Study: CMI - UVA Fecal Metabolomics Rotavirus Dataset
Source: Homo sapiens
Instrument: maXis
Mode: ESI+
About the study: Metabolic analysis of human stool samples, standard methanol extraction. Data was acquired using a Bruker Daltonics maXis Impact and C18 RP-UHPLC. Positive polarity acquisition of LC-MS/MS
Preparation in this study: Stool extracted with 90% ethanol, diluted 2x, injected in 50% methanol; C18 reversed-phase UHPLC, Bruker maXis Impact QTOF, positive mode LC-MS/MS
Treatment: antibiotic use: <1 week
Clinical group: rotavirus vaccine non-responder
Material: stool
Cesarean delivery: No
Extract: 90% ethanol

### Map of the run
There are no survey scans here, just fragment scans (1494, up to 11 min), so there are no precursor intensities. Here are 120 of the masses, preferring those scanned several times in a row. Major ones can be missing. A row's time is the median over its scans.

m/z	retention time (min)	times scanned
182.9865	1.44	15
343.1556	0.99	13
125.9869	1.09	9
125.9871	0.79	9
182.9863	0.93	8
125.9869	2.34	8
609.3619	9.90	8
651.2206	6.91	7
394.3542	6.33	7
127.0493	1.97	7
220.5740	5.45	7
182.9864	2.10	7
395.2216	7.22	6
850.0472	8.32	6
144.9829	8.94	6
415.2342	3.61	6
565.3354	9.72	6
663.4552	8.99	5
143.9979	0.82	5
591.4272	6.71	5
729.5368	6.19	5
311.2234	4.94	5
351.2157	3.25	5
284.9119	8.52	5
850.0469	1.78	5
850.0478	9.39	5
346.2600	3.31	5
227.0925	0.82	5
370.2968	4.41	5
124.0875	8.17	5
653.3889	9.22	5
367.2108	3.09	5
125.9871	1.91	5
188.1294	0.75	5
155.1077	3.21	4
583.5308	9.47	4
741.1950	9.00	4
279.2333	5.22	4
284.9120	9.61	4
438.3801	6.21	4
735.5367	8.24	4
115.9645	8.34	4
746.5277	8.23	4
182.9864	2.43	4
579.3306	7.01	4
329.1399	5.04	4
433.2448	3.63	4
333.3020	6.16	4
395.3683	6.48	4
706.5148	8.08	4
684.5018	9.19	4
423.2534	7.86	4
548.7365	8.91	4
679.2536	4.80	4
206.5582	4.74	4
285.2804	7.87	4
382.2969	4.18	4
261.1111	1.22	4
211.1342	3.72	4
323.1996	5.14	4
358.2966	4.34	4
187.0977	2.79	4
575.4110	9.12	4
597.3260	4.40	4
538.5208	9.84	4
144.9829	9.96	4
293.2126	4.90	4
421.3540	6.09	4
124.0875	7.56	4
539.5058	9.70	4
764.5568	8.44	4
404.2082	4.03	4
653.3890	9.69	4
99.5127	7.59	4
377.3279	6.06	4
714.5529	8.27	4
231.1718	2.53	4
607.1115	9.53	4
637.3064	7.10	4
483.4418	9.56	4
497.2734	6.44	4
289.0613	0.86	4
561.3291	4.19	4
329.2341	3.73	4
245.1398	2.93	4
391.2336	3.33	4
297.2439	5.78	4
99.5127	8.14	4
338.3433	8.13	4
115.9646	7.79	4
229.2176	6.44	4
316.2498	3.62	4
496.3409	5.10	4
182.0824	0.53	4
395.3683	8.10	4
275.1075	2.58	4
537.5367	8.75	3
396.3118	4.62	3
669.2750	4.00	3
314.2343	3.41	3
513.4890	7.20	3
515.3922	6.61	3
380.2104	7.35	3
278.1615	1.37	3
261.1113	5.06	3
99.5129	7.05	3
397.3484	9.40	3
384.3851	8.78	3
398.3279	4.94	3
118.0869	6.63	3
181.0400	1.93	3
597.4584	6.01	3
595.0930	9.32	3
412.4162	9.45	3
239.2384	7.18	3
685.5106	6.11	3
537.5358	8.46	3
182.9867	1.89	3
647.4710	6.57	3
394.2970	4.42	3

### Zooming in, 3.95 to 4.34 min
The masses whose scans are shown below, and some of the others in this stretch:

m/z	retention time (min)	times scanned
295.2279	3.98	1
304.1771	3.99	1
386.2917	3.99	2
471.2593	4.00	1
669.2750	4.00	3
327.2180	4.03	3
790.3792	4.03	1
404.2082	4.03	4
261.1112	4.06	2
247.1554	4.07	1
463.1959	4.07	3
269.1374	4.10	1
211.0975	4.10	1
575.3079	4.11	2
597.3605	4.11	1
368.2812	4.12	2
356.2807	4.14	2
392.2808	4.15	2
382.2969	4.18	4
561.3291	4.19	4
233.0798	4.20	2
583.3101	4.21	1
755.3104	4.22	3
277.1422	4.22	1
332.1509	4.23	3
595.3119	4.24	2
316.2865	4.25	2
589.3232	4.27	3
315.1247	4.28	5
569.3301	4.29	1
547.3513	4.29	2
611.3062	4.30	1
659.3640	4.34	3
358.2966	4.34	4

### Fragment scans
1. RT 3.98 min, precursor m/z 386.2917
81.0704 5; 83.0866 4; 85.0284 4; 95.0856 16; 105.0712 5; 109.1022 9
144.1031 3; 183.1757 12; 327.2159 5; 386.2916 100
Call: Likely formula C21H39NO5 ([M+H]+, ion C21H40NO5+).
Assigned peaks: 386.2916 precursor | 183.1757 C12H23O+ | 144.1031 C7H14NO2+ | 109.1022 C8H13+ | 105.0712 C8H9+ | 95.0856 C7H11+ | 85.0284 C4H5O2+ | 83.0866 C6H11+ | 81.0704 C6H9+

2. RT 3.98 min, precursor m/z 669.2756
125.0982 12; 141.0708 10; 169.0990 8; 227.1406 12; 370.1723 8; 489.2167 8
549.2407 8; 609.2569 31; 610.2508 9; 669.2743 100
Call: Mass differences fit C2H4O2 to 609.2569. Low-mass fragments fit 141.0708 C11H9+. No formula scored well. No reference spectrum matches.

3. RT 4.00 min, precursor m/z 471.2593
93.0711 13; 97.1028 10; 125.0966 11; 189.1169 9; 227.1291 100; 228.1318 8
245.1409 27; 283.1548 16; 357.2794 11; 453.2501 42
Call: Tentative composition C24H39O9+.
Assigned peaks: 453.2501 C24H37O8+ loss of H2O | 283.1548 C15H23O5+ loss of C9H16O4 | 245.1409 C12H21O5+ | 227.1291 C12H19O4+ | 125.0966 C8H13O+ | 93.0711 C7H9+

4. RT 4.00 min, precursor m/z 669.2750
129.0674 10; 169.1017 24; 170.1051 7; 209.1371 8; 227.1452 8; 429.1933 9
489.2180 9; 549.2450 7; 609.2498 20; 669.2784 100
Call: Low-mass fragments fit 169.1017 C13H13+. No formula scored well. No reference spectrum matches.

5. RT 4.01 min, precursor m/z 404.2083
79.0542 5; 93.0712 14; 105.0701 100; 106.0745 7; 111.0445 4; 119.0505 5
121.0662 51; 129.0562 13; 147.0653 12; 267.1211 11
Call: Likely formula C22H26O6 ([M+NH4]+, ion C22H30NO6+).
Assigned peaks: 147.0653 C6H11O4+ | 129.0562 C6H9O3+ | 121.0662 C8H9O+ | 119.0505 C8H7O+ | 111.0445 C6H7O2+ | 105.0701 C8H9+ | 93.0712 C7H9+ | 79.0542 C6H7+
Structure candidates for C22H26O6 [M+NH4]+, most likely first: Cc1ccc(C2OC3COC(c4ccc(C)cc4)OC3C(C(O)CO)O2)cc1 (0.47) | Cc1ccc(C2OCC(C(O)C(O)C3COC(c4ccc(C)cc4)O3)O2)cc1 (0.09) | Cc1ccccc1C1OC2COC(c3ccccc3C)OC2C(C(O)CO)O1 (0.04) | Cc1ccc(C2OCC(C3OC(c4ccc(C)cc4)OC3C(O)CO)O2)cc1 (0.03) | none of these (0.37)

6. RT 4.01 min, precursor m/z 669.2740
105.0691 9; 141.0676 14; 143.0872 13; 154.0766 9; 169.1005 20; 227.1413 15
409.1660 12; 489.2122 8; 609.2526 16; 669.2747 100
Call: Mass differences fit C2H4O2 to 609.2526, C6H12O6 to 489.2122. No formula scored well. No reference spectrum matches.

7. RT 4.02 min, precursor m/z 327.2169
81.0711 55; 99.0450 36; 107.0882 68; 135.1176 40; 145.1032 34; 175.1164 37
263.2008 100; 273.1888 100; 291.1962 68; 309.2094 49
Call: Tentative composition C18H31O5+.

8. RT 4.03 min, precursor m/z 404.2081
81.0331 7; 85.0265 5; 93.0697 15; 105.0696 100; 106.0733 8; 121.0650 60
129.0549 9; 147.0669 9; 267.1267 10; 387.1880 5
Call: Likely formula C22H26O6 ([M+NH4]+, ion C22H30NO6+).
Assigned peaks: 267.1267 C17H17NO2+• | 129.0549 C6H9O3+ | 121.0650 C8H9O+ | 105.0696 C8H9+ | 93.0697 C7H9+ | 81.0331 C5H5O+
Structure candidates for C22H26O6 [M+NH4]+, most likely first: Cc1ccc(C2OC3COC(c4ccc(C)cc4)OC3C(C(O)CO)O2)cc1 (0.47) | Cc1ccc(C2OCC(C(O)C(O)C3COC(c4ccc(C)cc4)O3)O2)cc1 (0.09) | Cc1ccccc1C1OC2COC(c3ccccc3C)OC2C(C(O)CO)O1 (0.04) | Cc1ccc(C2OCC(C3OC(c4ccc(C)cc4)OC3C(O)CO)O2)cc1 (0.03) | none of these (0.37)

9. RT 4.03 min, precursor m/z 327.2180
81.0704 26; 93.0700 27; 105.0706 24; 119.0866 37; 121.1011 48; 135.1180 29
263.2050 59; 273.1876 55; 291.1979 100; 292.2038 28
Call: Likely formula C18H30O5 ([M+H]+, ion C18H31O5+).
Assigned peaks: 291.1979 C18H27O3+ loss of 2 H2O | 273.1876 C18H25O2+ loss of 3 H2O | 135.1180 C10H15+ loss of C8H16O5 | 121.1011 C9H13+ | 119.0866 C9H11+ | 105.0706 C8H9+ | 93.0700 C7H9+ | 81.0704 C6H9+

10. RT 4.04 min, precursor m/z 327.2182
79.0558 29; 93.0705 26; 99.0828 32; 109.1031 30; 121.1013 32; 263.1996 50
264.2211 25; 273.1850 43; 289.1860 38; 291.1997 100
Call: Likely formula C18H30O5 ([M+H]+, ion C18H31O5+).

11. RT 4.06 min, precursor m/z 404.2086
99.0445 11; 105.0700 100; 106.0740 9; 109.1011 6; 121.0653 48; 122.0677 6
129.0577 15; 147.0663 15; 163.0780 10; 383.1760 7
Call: The ion is C22H30NO6+. This scan alone may not settle the call.
Assigned peaks: 147.0663 C6H11O4+ | 121.0653 C8H9O+ | 109.1011 C8H13+ | 105.0700 C8H9+ | 99.0445 C5H7O2+

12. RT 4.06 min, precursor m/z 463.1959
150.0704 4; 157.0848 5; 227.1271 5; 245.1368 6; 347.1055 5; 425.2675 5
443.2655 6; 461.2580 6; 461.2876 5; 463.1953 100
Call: Tentative composition C22H32NaO9+.

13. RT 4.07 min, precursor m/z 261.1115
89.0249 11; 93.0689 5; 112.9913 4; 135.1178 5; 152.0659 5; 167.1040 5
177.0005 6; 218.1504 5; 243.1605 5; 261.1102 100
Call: Tentative composition C13H18NaO4+. This scan alone may not settle the call.

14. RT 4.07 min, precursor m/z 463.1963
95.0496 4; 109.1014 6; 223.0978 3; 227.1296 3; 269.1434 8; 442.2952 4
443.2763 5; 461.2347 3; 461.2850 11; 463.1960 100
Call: Low-mass fragments fit 109.1014 C8H13+. No formula scored well. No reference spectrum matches.

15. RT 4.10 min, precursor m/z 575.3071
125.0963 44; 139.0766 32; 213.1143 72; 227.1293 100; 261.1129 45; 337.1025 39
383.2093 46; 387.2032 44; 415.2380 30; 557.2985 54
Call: Tentative composition C28H47O12+.
Assigned peaks: 557.2985 C28H45O11+ loss of H2O | 387.2032 C19H31O8+ loss of C9H16O4 | 383.2093 C20H31O7+ loss of C8H16O5 | 261.1129 C15H17O4+ | 227.1293 C12H19O4+ | 213.1143 C11H17O4+ | 139.0766 C8H11O2+ | 125.0963 C8H13O+

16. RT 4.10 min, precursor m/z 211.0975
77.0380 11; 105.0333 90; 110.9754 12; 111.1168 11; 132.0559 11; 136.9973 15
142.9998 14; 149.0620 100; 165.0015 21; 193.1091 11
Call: Tentative composition C11H15O4+. Much of the strong signal is not assigned to this ion.

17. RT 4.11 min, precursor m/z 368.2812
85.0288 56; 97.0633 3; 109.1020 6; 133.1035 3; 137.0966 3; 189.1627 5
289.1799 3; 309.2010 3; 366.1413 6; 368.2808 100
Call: The ion is C21H38NO4+. Class: Fatty Acyls.
Assigned peaks: 368.2808 precursor | 137.0966 C9H13O+ | 109.1020 C8H13+ | 85.0288 C4H5O2+

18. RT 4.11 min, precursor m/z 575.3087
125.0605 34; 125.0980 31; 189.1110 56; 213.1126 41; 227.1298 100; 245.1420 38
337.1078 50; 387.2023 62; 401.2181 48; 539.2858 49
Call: Tentative composition C28H47O12+.
Assigned peaks: 539.2858 C28H43O10+ loss of 2 H2O | 401.2181 C20H33O8+ loss of C8H14O4 | 387.2023 C19H31O8+ loss of C9H16O4 | 227.1298 C12H19O4+ | 213.1126 C11H17O4+ | 125.0605 C7H9O2+

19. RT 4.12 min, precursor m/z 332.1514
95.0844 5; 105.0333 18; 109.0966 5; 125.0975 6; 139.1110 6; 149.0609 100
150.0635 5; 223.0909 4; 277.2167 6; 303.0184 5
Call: The ion is C18H22NO5+.
Assigned peaks: 149.0609 C9H9O2+ loss of C9H13NO3 | 125.0975 C8H13O+ | 105.0333 C7H5O+

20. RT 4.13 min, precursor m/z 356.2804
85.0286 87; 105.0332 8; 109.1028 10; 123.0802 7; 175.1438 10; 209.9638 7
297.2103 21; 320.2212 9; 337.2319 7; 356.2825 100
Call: Tentative composition C20H38NO4+.
Assigned peaks: 356.2825 precursor | 123.0802 C8H11O+ | 105.0332 C7H5O+ | 85.0286 C4H5O2+

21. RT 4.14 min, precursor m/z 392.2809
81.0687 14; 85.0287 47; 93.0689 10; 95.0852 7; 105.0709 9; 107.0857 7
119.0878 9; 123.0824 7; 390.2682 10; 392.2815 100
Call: Tentative composition C23H38NO4+.

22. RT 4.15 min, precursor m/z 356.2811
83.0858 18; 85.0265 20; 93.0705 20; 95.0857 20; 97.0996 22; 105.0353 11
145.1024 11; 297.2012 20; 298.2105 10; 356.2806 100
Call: Likely formula C20H37NO4 ([M+H]+, ion C20H38NO4+).

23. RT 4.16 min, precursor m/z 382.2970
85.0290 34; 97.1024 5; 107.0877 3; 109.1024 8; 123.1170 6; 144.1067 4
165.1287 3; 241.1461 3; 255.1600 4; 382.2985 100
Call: The ion is C22H40NO4+.
Assigned peaks: 382.2985 precursor | 255.1600 C14H23O4+ loss of C8H17N | 165.1287 C11H17O+ | 123.1170 C9H15+ | 109.1024 C8H13+ | 97.1024 C7H13+ | 85.0290 C4H5O2+

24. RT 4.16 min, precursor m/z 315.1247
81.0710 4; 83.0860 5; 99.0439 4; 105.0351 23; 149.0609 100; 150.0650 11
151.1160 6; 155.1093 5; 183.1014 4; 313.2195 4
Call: Tentatively Diethylene glycol dibenzoate, O=C(OCCOCCOC(=O)c1ccccc1)c1ccccc1 or a related isomer (C18H18O5, [M+H]+).
Assigned peaks: 149.0609 C9H9O2+ loss of C9H10O3 | 83.0860 C6H11+ | 81.0710 C6H9+
Structure candidates for C18H18O5 [M+H]+, most likely first: Diethylene glycol dibenzoate, O=C(OCCOCCOC(=O)c1ccccc1)c1ccccc1 (0.43) | none of these (0.57)

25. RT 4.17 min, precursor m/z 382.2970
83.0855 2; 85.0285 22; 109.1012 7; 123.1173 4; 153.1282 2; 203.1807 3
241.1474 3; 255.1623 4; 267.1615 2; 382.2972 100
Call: acylcarnitine; CAR 15:2; C22H39NO4; [M+H]+.
Assigned peaks: 382.2972 precursor | 267.1615 C15H23O4+ loss of C7H17N | 203.1807 C15H23+ loss of C7H17NO4 | 153.1282 C10H17O+ | 123.1173 C9H15+ | 109.1012 C8H13+ | 85.0285 C4H5O2+ | 83.0855 C6H11+

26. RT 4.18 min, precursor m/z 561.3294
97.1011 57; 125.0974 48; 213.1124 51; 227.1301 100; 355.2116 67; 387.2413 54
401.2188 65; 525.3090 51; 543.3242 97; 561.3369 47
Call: Tentative composition C28H49O11+.
Assigned peaks: 525.3090 C28H45O9+ loss of 2 H2O | 401.2188 C20H33O8+ loss of C8H16O3 | 387.2413 C20H35O7+ loss of C8H14O4 | 355.2116 C19H31O6+ | 227.1301 C12H19O4+ | 213.1124 C11H17O4+ | 125.0974 C8H13O+ | 97.1011 C7H13+

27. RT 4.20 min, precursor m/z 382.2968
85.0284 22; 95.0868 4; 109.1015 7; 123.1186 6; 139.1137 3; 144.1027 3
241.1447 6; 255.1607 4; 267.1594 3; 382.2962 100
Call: Fragments are those of a acylcarnitine. Mass fits CAR 15:2, C22H39NO4, as [M+H]+. Double-bond position and branching are not determined.
Assigned peaks: 382.2962 precursor | 267.1594 C15H23O4+ loss of C7H17N | 255.1607 C14H23O4+ loss of C8H17N | 241.1447 C13H21O4+ loss of C9H19N | 144.1027 C7H14NO2+ | 109.1015 C8H13+ | 95.0868 C7H11+ | 85.0284 C4H5O2+

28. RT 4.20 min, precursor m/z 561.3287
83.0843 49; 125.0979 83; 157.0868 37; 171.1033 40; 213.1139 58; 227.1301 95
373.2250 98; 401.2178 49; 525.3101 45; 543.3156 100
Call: Tentative composition C28H49O11+.
Assigned peaks: 543.3156 C28H47O10+ loss of H2O | 525.3101 C28H45O9+ loss of 2 H2O | 401.2178 C20H33O8+ loss of C8H16O3 | 373.2250 C19H33O7+ loss of C9H16O4 | 227.1301 C12H19O4+ | 213.1139 C11H17O4+ | 171.1033 C9H15O3+ | 157.0868 C8H13O3+

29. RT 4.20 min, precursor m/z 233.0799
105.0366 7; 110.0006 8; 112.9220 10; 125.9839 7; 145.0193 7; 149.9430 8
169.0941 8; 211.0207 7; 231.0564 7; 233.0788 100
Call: Tentative composition C11H14NaO4+. This scan alone may not settle the call.

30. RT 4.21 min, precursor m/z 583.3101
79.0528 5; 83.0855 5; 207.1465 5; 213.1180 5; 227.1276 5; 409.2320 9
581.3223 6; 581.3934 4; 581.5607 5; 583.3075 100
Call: The ion is C28H48NaO11+. Another ion of the same compound would help confirm this.

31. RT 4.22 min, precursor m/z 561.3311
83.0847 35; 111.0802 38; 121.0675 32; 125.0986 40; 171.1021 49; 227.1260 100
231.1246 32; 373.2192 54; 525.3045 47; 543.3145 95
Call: The ion is C28H49O11+. This scan alone may not settle the call.

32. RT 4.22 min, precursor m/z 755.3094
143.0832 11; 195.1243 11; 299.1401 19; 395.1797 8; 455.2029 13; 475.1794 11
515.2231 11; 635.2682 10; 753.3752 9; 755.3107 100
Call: No formula scored well. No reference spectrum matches.

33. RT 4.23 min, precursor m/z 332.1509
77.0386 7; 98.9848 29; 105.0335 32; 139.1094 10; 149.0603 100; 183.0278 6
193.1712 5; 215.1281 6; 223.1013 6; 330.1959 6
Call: The ion is C18H22NO5+.
Assigned peaks: 149.0603 C9H9O2+ loss of C9H13NO3 | 105.0335 C7H5O+ | 77.0386 C6H5+

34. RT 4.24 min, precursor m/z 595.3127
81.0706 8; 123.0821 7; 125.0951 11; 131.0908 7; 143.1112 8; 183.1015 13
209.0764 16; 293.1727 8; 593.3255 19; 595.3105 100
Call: Low-mass fragments fit 81.0706 C6H9+. No formula scored well. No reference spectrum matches.

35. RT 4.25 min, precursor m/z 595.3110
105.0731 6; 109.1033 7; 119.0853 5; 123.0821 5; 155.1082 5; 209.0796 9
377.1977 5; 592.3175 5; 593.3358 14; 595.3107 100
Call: Low-mass fragments fit 155.1082 C9H15O2+, 119.0853 C9H11+. No formula scored well. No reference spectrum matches.

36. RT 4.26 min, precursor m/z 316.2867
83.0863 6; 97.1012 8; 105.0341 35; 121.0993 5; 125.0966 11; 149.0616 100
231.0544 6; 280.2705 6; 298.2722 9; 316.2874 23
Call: Tentative composition C18H38NO3+. Much of the strong signal is not assigned to this ion.

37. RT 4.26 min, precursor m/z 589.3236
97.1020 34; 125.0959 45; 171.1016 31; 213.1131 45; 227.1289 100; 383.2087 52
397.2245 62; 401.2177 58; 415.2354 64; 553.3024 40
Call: Tentative composition C29H49O12+.
Assigned peaks: 553.3024 C29H45O10+ loss of 2 H2O | 415.2354 C21H35O8+ loss of C8H14O4 | 401.2177 C20H33O8+ loss of C9H16O4 | 397.2245 C21H33O7+ loss of C8H16O5 | 383.2087 C20H31O7+ | 227.1289 C12H19O4+ | 213.1131 C11H17O4+ | 171.1016 C9H15O3+ | 125.0959 C8H13O+ | 97.1020 C7H13+

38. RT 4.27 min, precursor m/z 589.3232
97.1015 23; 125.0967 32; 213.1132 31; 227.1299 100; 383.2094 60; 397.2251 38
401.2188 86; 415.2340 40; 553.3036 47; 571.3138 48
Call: Tentative composition C29H49O12+.
Assigned peaks: 571.3138 C29H47O11+ loss of H2O | 553.3036 C29H45O10+ loss of 2 H2O | 415.2340 C21H35O8+ loss of C8H14O4 | 401.2188 C20H33O8+ loss of C9H16O4 | 397.2251 C21H33O7+ loss of C8H16O5 | 383.2094 C20H31O7+ | 227.1299 C12H19O4+ | 213.1132 C11H17O4+ | 125.0967 C8H13O+ | 97.1015 C7H13+

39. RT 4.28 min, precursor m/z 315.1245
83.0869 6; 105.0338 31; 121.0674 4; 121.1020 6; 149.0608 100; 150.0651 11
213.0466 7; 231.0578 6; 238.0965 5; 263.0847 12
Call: Tentatively Diethylene glycol dibenzoate, O=C(OCCOCCOC(=O)c1ccccc1)c1ccccc1 or a related isomer (C18H18O5, [M+H]+).
Assigned peaks: 149.0608 C9H9O2+ loss of C9H10O3 | 121.1020 C9H13+ loss of C9H6O5 | 105.0338 C7H5O+ | 83.0869 C6H11+
Structure candidates for C18H18O5 [M+H]+, most likely first: Diethylene glycol dibenzoate, O=C(OCCOCCOC(=O)c1ccccc1)c1ccccc1 (0.43) | none of these (0.57)

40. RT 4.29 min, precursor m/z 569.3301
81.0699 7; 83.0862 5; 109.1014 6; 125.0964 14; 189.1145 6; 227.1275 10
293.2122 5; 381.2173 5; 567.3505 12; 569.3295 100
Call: Tentative composition C28H50NaO10+. Another ion of the same compound would help confirm this.

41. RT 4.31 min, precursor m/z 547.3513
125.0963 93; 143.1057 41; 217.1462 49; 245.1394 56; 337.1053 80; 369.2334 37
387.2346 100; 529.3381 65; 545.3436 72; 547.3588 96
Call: Mass differences fit H2O to 529.3381. Ranked ion formulas (unconfirmed): C29H47N4O6+, score 0.21. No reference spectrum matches.

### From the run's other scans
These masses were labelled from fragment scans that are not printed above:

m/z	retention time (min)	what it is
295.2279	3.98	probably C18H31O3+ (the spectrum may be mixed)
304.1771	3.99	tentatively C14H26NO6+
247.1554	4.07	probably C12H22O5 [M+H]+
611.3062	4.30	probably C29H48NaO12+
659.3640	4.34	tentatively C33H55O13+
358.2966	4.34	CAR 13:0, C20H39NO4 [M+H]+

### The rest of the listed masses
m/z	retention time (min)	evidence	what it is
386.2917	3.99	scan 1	probably C21H39NO5 [M+H]+
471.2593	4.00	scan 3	tentatively C24H39O9+
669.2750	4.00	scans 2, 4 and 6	unlabelled
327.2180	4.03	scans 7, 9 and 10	probably C18H30O5 [M+H]+
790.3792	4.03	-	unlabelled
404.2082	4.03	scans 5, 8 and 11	probably C22H26O6 [M+NH4]+
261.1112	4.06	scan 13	tentatively C13H18NaO4+
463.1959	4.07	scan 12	tentatively C22H32NaO9+
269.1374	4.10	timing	probably [M+Na]+ of the molecule that gives 247.1554 (C12H22O5)
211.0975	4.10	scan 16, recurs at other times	tentatively C11H15O4+ (the spectrum may be mixed) (perhaps background, or a peak's tail)
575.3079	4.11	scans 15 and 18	tentatively C28H47O12+
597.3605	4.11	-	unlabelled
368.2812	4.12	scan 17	C21H38NO4+
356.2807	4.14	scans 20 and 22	probably C20H37NO4 [M+H]+
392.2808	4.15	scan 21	tentatively C23H38NO4+
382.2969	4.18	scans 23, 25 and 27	CAR 15:2, C22H39NO4 [M+H]+
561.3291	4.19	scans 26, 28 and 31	tentatively C28H49O11+
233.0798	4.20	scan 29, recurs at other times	tentatively C11H14NaO4+ (perhaps background, or a peak's tail)
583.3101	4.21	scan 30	probably C28H48NaO11+
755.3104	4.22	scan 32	unlabelled
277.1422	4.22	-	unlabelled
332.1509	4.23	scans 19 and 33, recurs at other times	C18H22NO5+ (perhaps background, or a peak's tail)
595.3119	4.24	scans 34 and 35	unlabelled
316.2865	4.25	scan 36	tentatively C18H38NO3+ (the spectrum may be mixed)
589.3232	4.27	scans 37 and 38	tentatively C29H49O12+
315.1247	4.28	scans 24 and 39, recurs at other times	tentatively Diethylene glycol dibenzoate or an isomer, C18H18O5 [M+H]+, usually a lab contaminant (perhaps background, or a peak's tail)
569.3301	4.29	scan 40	tentatively C28H50NaO10+
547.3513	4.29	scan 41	unlabelled

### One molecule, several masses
- At 4.07 min, 2 masses probably come from one molecule, C12H22O5: 247.1554 [M+H]+ and 269.1374 [M+Na]+.